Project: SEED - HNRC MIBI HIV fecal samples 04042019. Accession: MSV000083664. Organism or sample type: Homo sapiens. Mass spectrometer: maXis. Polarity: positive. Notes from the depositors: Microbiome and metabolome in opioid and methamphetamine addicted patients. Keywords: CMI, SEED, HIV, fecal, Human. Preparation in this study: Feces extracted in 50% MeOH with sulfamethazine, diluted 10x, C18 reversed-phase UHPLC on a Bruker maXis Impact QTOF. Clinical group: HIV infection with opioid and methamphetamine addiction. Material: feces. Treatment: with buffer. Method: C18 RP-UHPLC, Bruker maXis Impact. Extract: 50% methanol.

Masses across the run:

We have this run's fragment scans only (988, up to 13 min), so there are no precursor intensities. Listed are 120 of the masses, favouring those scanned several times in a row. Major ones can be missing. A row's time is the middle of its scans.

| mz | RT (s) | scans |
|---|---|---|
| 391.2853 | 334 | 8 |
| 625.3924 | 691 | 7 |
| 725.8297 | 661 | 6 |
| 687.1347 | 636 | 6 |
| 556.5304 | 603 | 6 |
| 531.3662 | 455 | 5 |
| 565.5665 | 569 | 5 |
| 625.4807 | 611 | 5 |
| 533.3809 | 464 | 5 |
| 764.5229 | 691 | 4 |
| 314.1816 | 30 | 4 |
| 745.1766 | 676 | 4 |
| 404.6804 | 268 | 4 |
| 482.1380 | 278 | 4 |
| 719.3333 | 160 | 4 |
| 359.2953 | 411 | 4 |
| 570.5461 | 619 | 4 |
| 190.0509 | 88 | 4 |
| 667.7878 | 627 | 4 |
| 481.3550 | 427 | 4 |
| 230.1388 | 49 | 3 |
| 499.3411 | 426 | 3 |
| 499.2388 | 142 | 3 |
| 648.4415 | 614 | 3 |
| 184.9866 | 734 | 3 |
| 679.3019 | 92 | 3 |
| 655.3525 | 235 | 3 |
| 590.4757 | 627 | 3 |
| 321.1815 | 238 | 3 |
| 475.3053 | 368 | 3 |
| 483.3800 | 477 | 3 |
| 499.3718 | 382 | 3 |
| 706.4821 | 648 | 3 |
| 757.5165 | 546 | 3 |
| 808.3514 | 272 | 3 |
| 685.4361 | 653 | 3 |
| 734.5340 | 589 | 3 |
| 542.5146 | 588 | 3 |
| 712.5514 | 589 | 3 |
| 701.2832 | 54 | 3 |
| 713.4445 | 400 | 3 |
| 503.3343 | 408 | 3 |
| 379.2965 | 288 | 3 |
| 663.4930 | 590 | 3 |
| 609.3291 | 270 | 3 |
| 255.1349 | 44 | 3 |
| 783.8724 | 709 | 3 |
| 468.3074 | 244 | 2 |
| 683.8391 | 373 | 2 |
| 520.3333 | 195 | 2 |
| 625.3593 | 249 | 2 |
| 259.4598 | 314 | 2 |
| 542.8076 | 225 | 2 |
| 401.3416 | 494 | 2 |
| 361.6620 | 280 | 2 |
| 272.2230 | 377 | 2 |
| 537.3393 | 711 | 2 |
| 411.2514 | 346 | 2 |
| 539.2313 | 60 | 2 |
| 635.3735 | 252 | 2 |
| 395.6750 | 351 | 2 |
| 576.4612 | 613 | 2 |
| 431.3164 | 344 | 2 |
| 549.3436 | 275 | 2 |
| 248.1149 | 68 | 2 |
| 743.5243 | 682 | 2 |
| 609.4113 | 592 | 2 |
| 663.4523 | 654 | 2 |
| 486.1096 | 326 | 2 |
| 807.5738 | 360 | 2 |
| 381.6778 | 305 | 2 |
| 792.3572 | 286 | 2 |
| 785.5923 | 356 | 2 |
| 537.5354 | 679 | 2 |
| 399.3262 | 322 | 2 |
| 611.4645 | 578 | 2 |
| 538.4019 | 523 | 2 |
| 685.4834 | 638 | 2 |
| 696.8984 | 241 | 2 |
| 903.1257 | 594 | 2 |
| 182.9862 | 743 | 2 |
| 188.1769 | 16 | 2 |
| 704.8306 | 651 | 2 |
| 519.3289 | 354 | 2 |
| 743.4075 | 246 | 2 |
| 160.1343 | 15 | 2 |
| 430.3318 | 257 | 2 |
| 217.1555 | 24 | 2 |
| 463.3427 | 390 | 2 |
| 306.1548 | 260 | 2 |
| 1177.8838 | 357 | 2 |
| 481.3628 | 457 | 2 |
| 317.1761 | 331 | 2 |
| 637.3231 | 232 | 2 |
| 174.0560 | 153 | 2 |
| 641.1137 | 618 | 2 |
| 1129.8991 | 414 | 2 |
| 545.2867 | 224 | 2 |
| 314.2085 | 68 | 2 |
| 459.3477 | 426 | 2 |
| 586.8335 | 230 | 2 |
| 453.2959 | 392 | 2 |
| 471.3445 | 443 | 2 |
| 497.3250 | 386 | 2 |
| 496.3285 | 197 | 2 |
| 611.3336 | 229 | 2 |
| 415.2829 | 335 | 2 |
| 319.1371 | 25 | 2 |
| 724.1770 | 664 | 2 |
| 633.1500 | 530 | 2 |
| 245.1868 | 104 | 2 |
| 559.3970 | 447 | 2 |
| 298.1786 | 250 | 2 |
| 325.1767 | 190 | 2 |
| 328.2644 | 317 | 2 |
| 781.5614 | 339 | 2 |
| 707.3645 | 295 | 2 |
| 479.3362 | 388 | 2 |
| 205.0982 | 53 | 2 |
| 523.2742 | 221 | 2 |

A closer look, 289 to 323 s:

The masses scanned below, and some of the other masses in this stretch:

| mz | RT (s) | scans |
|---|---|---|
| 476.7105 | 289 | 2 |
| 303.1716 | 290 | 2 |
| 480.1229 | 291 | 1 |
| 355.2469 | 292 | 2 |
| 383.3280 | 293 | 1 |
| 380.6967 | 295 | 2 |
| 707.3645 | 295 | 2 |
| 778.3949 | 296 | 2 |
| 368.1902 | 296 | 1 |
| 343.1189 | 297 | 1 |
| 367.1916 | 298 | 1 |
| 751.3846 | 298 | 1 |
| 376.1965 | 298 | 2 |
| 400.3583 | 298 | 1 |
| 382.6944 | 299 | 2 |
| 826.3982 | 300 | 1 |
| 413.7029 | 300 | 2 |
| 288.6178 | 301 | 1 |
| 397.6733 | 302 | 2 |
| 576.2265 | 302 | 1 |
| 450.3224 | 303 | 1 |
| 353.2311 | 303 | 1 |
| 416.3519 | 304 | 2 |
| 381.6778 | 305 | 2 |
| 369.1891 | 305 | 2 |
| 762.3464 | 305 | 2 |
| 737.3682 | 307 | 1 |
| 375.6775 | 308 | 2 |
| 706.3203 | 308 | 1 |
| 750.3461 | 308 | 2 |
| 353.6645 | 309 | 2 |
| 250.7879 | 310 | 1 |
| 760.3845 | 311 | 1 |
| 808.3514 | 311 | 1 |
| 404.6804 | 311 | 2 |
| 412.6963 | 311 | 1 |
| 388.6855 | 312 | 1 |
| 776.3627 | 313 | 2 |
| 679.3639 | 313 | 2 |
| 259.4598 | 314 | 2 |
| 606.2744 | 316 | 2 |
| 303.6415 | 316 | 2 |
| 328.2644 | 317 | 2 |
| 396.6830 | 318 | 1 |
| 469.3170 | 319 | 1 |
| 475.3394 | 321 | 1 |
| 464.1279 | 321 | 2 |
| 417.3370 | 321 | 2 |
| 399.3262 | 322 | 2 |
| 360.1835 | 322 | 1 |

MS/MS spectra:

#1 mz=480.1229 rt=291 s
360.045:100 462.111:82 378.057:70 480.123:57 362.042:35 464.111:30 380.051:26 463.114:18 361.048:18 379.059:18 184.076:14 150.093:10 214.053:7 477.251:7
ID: Likely formula C23H23ClFNO7 ([M+H]+, ion C23H24ClFNO7+).
Candidates for C23H23ClFNO7 [M+H]+, with the chance of each:
  14% COc1cc2c(cc1Cc1ccc(O)c(Cl)c1F)c(=O)c(C(=O)O)cn2C(CO)C(C)CO (in silico)
  9% COc1cc2c(cc1C(O)c1cccc(Cl)c1F)c(=O)c(C(=O)O)cn2C(CO)C(C)CO
  4% COc1cc2c(cc1Cc1ccc(O)c(Cl)c1F)c(=O)c(C(=O)O)cn2C(CO)C(C)(C)O (in silico)
  73% none of these
Peak formulas, by exact mass:
  480.123 = precursor
  462.111 = C23H22ClFNO6+ (loss of H2O)
  380.051 = C21H12ClFNO3+

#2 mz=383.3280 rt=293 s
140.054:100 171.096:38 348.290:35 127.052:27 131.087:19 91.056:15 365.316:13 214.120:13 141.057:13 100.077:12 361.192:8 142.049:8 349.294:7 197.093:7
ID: Tentative composition C22H43N2O3+. Some main peaks are unassigned, so the spectrum may be mixed.

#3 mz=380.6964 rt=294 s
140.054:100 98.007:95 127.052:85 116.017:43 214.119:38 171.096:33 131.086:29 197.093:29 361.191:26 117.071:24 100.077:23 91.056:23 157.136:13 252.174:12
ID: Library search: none. Formula: undetermined. Small ions: 157.136 C8H17N2O+, 117.071 C9H9+.

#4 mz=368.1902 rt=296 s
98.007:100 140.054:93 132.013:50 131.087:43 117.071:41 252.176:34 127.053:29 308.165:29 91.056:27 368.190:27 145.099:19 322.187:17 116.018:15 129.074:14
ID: Tentative composition C19H30NO4S+.
Peak formulas, by exact mass:
  368.190 = precursor
  322.187 = C18H28NO2S+ (loss of CH2O2)
  252.176 = C18H22N+
  140.054 = C7H10NS+
  132.013 = C4H6NO2S+
  131.087 = C10H11+
  129.074 = C7H13S+
  117.071 = C9H9+
  116.018 = C4H6NOS+
  98.007 = C4H4NS+
  91.056 = C7H7+

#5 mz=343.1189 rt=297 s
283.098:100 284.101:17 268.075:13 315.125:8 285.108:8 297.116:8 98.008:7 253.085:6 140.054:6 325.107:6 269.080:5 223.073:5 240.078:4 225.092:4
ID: Likely formula C19H18O6 ([M+H]+, ion C19H19O6+).
Peak formulas, by exact mass:
  325.107 = C19H17O5+ (loss of H2O)
  315.125 = C18H19O5+ (loss of CO)
  297.116 = C18H17O4+ (loss of CH2O2)
  283.098 = C17H15O4+ (loss of C2H4O2)

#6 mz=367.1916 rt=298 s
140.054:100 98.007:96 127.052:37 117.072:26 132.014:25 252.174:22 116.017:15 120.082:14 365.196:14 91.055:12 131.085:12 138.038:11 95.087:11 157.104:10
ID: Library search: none. Formula: undetermined. Small ions: 120.082 C8H10N+, 95.087 C7H11+.

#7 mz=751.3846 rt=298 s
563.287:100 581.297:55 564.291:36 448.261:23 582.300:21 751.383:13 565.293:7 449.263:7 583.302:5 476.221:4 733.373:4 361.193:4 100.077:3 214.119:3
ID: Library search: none. Ranked ion formulas (unconfirmed): C41H55N2O11+ 0.08.

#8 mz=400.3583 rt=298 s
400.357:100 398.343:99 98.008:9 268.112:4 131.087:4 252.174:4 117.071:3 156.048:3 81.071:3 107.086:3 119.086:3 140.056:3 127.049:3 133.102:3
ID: Tentative composition C27H46NO+. This scan alone may not settle the call.

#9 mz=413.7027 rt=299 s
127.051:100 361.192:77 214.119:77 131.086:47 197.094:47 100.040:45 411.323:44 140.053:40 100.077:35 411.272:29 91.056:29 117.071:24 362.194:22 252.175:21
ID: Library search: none. Formula: undetermined. Small ions: 100.040 C4H6NO2+, 91.056 C7H7+.

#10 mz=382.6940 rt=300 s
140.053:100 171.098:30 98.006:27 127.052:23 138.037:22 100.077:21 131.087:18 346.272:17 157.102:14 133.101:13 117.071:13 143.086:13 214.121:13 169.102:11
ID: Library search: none. Formula: undetermined. Small ions: 131.087 C10H11+, 117.071 C9H9+.

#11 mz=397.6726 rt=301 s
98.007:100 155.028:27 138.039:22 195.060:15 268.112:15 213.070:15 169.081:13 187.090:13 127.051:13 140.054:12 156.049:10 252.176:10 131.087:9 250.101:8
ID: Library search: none. Formula: undetermined. Small ions: 131.087 C10H11+.

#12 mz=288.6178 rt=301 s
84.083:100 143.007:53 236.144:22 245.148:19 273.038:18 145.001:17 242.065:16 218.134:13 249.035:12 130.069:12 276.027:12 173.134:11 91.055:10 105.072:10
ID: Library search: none. Formula: undetermined. Small ions: 84.083 C5H10N+.

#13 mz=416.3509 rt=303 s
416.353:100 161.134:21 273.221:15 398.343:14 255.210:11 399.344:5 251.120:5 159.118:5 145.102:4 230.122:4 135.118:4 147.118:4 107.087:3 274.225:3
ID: [M+H]+ of C27H45NO2; probably Tomatidine, CC1CCC2(NC1)OC1CC3C4CCC5CC(O)CCC5(C)C4CCC3(C)C1C2C or a near isomer. Class: Steroids and steroid derivatives.
Candidates for C27H45NO2 [M+H]+, with the chance of each:
  48% Tomatidine, CC1CCC2(NC1)OC1CC3C4CCC5CC(O)CCC5(C)C4CCC3(C)C1C2C
  13% CC1=C(CCC(C)CN)OC2CC3C4CCC5CC(O)CCC5(C)C4CCC3(C)C12
  6% COC1CCC2C(CCC3C2CCC2(C)C3CC3OC4(CCC(C)CN4)C(C)C32)C1
  3% CC1CCC2(NC1)OC1CC3C4CCC5CCCCC5(C)C4CCC3(C)C1(O)C2C (in silico)
  30% none of these
Peak formulas, by exact mass:
  416.353 = precursor
  398.343 = C27H44NO+ (loss of H2O)
  273.221 = C19H29O+
  255.210 = C19H27+
  161.134 = C12H17+
  159.118 = C12H15+
  147.118 = C11H15+
  145.102 = C11H13+
  135.118 = C10H15+
  107.087 = C8H11+

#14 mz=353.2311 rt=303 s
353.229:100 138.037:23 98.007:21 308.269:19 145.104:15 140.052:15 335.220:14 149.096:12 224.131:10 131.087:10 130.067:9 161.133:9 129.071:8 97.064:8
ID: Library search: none. Formula: undetermined. Precursor loses H2O to 335.220. Small ions: 131.087 C10H11+, 129.071 C10H9+.

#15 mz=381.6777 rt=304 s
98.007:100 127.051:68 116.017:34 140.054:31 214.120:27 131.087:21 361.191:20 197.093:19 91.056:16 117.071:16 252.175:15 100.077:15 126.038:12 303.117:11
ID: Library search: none. Formula: undetermined. Small ions: 131.087 C10H11+, 91.056 C7H7+.

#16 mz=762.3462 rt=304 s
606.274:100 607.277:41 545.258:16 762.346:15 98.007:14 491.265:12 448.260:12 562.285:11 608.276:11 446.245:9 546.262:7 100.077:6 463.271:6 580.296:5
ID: Likely formula C39H51N7O5S2 ([M+H]+, ion C39H52N7O5S2+).
Candidates for C39H51N7O5S2 [M+H]+, with the chance of each:
  12% CC(C)c1nc(CNC(=O)NC(CCN2CCOCC2)C(=O)NC(CCC(Cc2ccccc2)NC(=O)OCc2cncs2)Cc2ccccc2)cs1 (in silico)
  7% CCc1nc(CN(C)C(=O)NC(CCN2CCOCC2)C(=O)NC(CCC(Cc2ccccc2)NC(=O)OCc2cncs2)Cc2ccccc2)cs1 (in silico)
  81% none of these
Peak formulas, by exact mass:
  762.346 = precursor
  100.077 = C5H10NO+
  98.007 = C4H4NS+

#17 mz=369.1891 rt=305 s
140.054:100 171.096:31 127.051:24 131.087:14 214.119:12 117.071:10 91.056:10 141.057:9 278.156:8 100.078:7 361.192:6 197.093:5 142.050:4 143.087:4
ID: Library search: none. Formula: undetermined. Small ions: 131.087 C10H11+, 100.078 C5H10NO+, 91.056 C7H7+.

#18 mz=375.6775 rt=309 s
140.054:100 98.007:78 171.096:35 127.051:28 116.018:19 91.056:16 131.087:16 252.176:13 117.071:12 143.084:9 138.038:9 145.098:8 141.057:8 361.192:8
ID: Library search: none. Formula: undetermined. Small ions: 131.087 C10H11+, 117.071 C9H9+.

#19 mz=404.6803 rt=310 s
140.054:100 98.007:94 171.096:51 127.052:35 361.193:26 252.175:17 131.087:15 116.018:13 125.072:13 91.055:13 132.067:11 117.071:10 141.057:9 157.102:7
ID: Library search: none. Formula: undetermined. Small ions: 131.087 C10H11+, 117.071 C9H9+, 91.055 C7H7+.

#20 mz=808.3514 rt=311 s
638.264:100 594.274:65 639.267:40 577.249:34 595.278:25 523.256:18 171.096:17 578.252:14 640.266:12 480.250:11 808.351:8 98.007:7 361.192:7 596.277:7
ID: Likely formula C40H53N7O7S2 ([M+H]+, ion C40H54N7O7S2+).
Candidates for C40H53N7O7S2 [M+H]+, with the chance of each:
  16% CC(C)c1nc(CN(C)C(=O)NC(C(=O)NC(CCC(Cc2ccccc2)NC(=O)OCc2cncs2)Cc2ccccc2)C(O)C[N+]2([O-])CCOCC2)cs1 (in silico)
  84% none of these
Peak formulas, by exact mass:
  808.351 = precursor
  171.096 = C8H15N2S+
  98.007 = C4H4NS+

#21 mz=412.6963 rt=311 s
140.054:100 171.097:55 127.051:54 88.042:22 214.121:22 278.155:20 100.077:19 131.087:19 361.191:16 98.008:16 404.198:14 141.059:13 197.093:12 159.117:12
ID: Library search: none. Formula: undetermined. Small ions: 131.087 C10H11+, 88.042 C3H6NO2+.

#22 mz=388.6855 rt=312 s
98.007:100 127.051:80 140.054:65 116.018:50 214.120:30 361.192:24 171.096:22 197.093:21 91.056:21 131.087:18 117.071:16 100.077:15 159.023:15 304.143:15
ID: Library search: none. Formula: undetermined. Small ions: 131.087 C10H11+, 117.071 C9H9+.

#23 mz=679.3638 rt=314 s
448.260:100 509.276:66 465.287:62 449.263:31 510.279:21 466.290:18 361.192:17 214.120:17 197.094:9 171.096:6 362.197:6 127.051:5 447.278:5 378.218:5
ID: Tentatively CC(C)c1nc(CN(C)C(=O)NC(CCN2CCOCC2)C(=O)NC(CCC(Cc2ccccc2)NC(=O)O)Cc2ccccc2)cs1 or a related isomer (C36H50N6O5S, [M+H]+).
Candidates for C36H50N6O5S [M+H]+, with the chance of each:
  39% CC(C)c1nc(CN(C)C(=O)NC(CCN2CCOCC2)C(=O)NC(CCC(Cc2ccccc2)NC(=O)O)Cc2ccccc2)cs1
  61% none of these
Peak formulas, by exact mass:
  214.120 = C9H16N3O3+
  197.094 = C9H13N2O3+
  171.096 = C8H15N2S+
  127.051 = C5H7N2O2+

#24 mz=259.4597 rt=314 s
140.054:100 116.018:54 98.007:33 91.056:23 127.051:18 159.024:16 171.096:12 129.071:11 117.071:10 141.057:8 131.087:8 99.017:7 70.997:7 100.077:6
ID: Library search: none. Formula: undetermined.

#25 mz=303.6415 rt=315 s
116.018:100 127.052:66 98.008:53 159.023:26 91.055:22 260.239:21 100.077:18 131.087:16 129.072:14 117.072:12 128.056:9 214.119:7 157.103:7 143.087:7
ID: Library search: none. Formula: undetermined. Small ions: 91.055 C7H7+.

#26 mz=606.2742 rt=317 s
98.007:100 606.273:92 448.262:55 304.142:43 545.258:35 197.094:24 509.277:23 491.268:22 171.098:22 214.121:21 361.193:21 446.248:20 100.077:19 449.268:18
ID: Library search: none. Formula: undetermined.

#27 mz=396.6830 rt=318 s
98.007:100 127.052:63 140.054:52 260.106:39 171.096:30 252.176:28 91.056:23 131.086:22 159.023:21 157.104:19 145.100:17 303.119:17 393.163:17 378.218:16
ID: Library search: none. Formula: undetermined. Small ions: 91.056 C7H7+.

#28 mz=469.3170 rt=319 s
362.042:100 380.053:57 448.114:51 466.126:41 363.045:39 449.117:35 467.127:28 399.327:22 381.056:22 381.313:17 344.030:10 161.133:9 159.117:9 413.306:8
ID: Tentative composition C26H45O7+. Another ion of the same compound would help confirm this. Some main peaks are unassigned, so the spectrum may be mixed.

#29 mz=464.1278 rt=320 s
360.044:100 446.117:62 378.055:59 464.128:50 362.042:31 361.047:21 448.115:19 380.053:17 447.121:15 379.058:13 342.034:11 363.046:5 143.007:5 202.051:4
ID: Tentatively COc1cc2c(cc1C(O)c1cccc(Cl)c1F)c(=O)c(C(=O)O)cn2C(CO)C(C)C or a related isomer (C23H23ClFNO6, [M+H]+). Class: Quinolines and derivatives.
Candidates for C23H23ClFNO6 [M+H]+, with the chance of each:
  30% COc1cc2c(cc1C(O)c1cccc(Cl)c1F)c(=O)c(C(=O)O)cn2C(CO)C(C)C
  22% COc1cc2c(cc1Cc1ccc(O)c(Cl)c1F)c(=O)c(C(=O)O)cn2C(CO)C(C)C
  4% COc1cc2c(cc1Cc1cccc(Cl)c1F)c(O)c(C(=O)O)c(=O)n2C(CO)C(C)C
  44% none of these
Peak formulas, by exact mass:
  464.128 = precursor
  446.117 = C23H22ClFNO5+ (loss of H2O)
  380.053 = C21H12ClFNO3+
  378.055 = C18H14ClFNO5+ (loss of C5H10O)
  360.044 = C18H12ClFNO4+
  143.007 = C7H5ClF+

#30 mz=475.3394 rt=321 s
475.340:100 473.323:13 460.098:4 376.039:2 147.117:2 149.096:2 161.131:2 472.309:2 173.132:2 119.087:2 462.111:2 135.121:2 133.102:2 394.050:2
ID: Tentative composition C27H48NaO5+. Another ion of the same compound would help confirm this.

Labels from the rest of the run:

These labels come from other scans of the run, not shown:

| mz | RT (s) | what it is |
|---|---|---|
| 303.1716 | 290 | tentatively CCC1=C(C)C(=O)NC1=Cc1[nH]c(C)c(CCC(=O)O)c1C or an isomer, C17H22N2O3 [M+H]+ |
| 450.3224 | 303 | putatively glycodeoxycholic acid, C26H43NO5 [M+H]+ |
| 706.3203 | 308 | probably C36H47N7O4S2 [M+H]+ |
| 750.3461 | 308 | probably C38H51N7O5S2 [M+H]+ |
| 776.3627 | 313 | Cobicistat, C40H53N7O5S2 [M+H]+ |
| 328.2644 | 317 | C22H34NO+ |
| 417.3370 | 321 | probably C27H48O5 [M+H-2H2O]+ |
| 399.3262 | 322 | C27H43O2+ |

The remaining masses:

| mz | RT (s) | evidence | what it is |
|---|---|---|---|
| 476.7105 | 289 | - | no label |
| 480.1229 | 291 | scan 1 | probably C23H23ClFNO7 [M+H]+ |
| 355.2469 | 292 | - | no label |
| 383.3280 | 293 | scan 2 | tentatively C22H43N2O3+ (the spectrum may be mixed) |
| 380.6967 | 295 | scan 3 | no label |
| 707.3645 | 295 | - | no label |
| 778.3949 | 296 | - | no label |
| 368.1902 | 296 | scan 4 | tentatively C19H30NO4S+ |
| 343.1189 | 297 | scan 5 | probably C19H18O6 [M+H]+ |
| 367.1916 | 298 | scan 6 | no label |
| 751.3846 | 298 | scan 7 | no label |
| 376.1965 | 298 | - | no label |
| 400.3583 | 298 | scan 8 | tentatively C27H46NO+ |
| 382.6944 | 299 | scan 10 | no label |
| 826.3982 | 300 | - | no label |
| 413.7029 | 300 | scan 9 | no label |
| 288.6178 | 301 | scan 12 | no label |
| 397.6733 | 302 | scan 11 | no label |
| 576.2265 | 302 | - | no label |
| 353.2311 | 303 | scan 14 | no label |
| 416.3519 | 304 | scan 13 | likely Tomatidine or an isomer, C27H45NO2 [M+H]+ |
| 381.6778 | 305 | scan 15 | no label |
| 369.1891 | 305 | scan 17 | no label |
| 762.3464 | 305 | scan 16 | probably C39H51N7O5S2 [M+H]+ |
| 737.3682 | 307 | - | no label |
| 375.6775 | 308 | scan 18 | no label |
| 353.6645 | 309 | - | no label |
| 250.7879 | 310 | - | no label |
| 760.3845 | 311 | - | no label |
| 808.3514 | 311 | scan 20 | probably C40H53N7O7S2 [M+H]+ |
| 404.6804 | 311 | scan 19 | no label |
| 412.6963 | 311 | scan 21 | no label |
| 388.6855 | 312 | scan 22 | no label |
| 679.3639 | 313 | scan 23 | tentatively CC(C)c1nc(CN(C)C(=O)NC(CCN2CCOCC2)C(=O)NC(CCC(Cc2ccccc2)NC(=O)O)Cc2ccccc2)cs1 or an isomer, C36H50N6O5S [M+H]+ |
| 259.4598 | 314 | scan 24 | no label |
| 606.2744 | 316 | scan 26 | no label |
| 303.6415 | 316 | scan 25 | no label |
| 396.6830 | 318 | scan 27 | no label |
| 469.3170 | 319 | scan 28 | tentatively C26H45O7+ (the spectrum may be mixed) |
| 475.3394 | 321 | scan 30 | tentatively C27H48NaO5+ |
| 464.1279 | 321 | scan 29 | tentatively COc1cc2c(cc1C(O)c1cccc(Cl)c1F)c(=O)c(C(=O)O)cn2C(CO)C(C)C or an isomer, C23H23ClFNO6 [M+H]+ |
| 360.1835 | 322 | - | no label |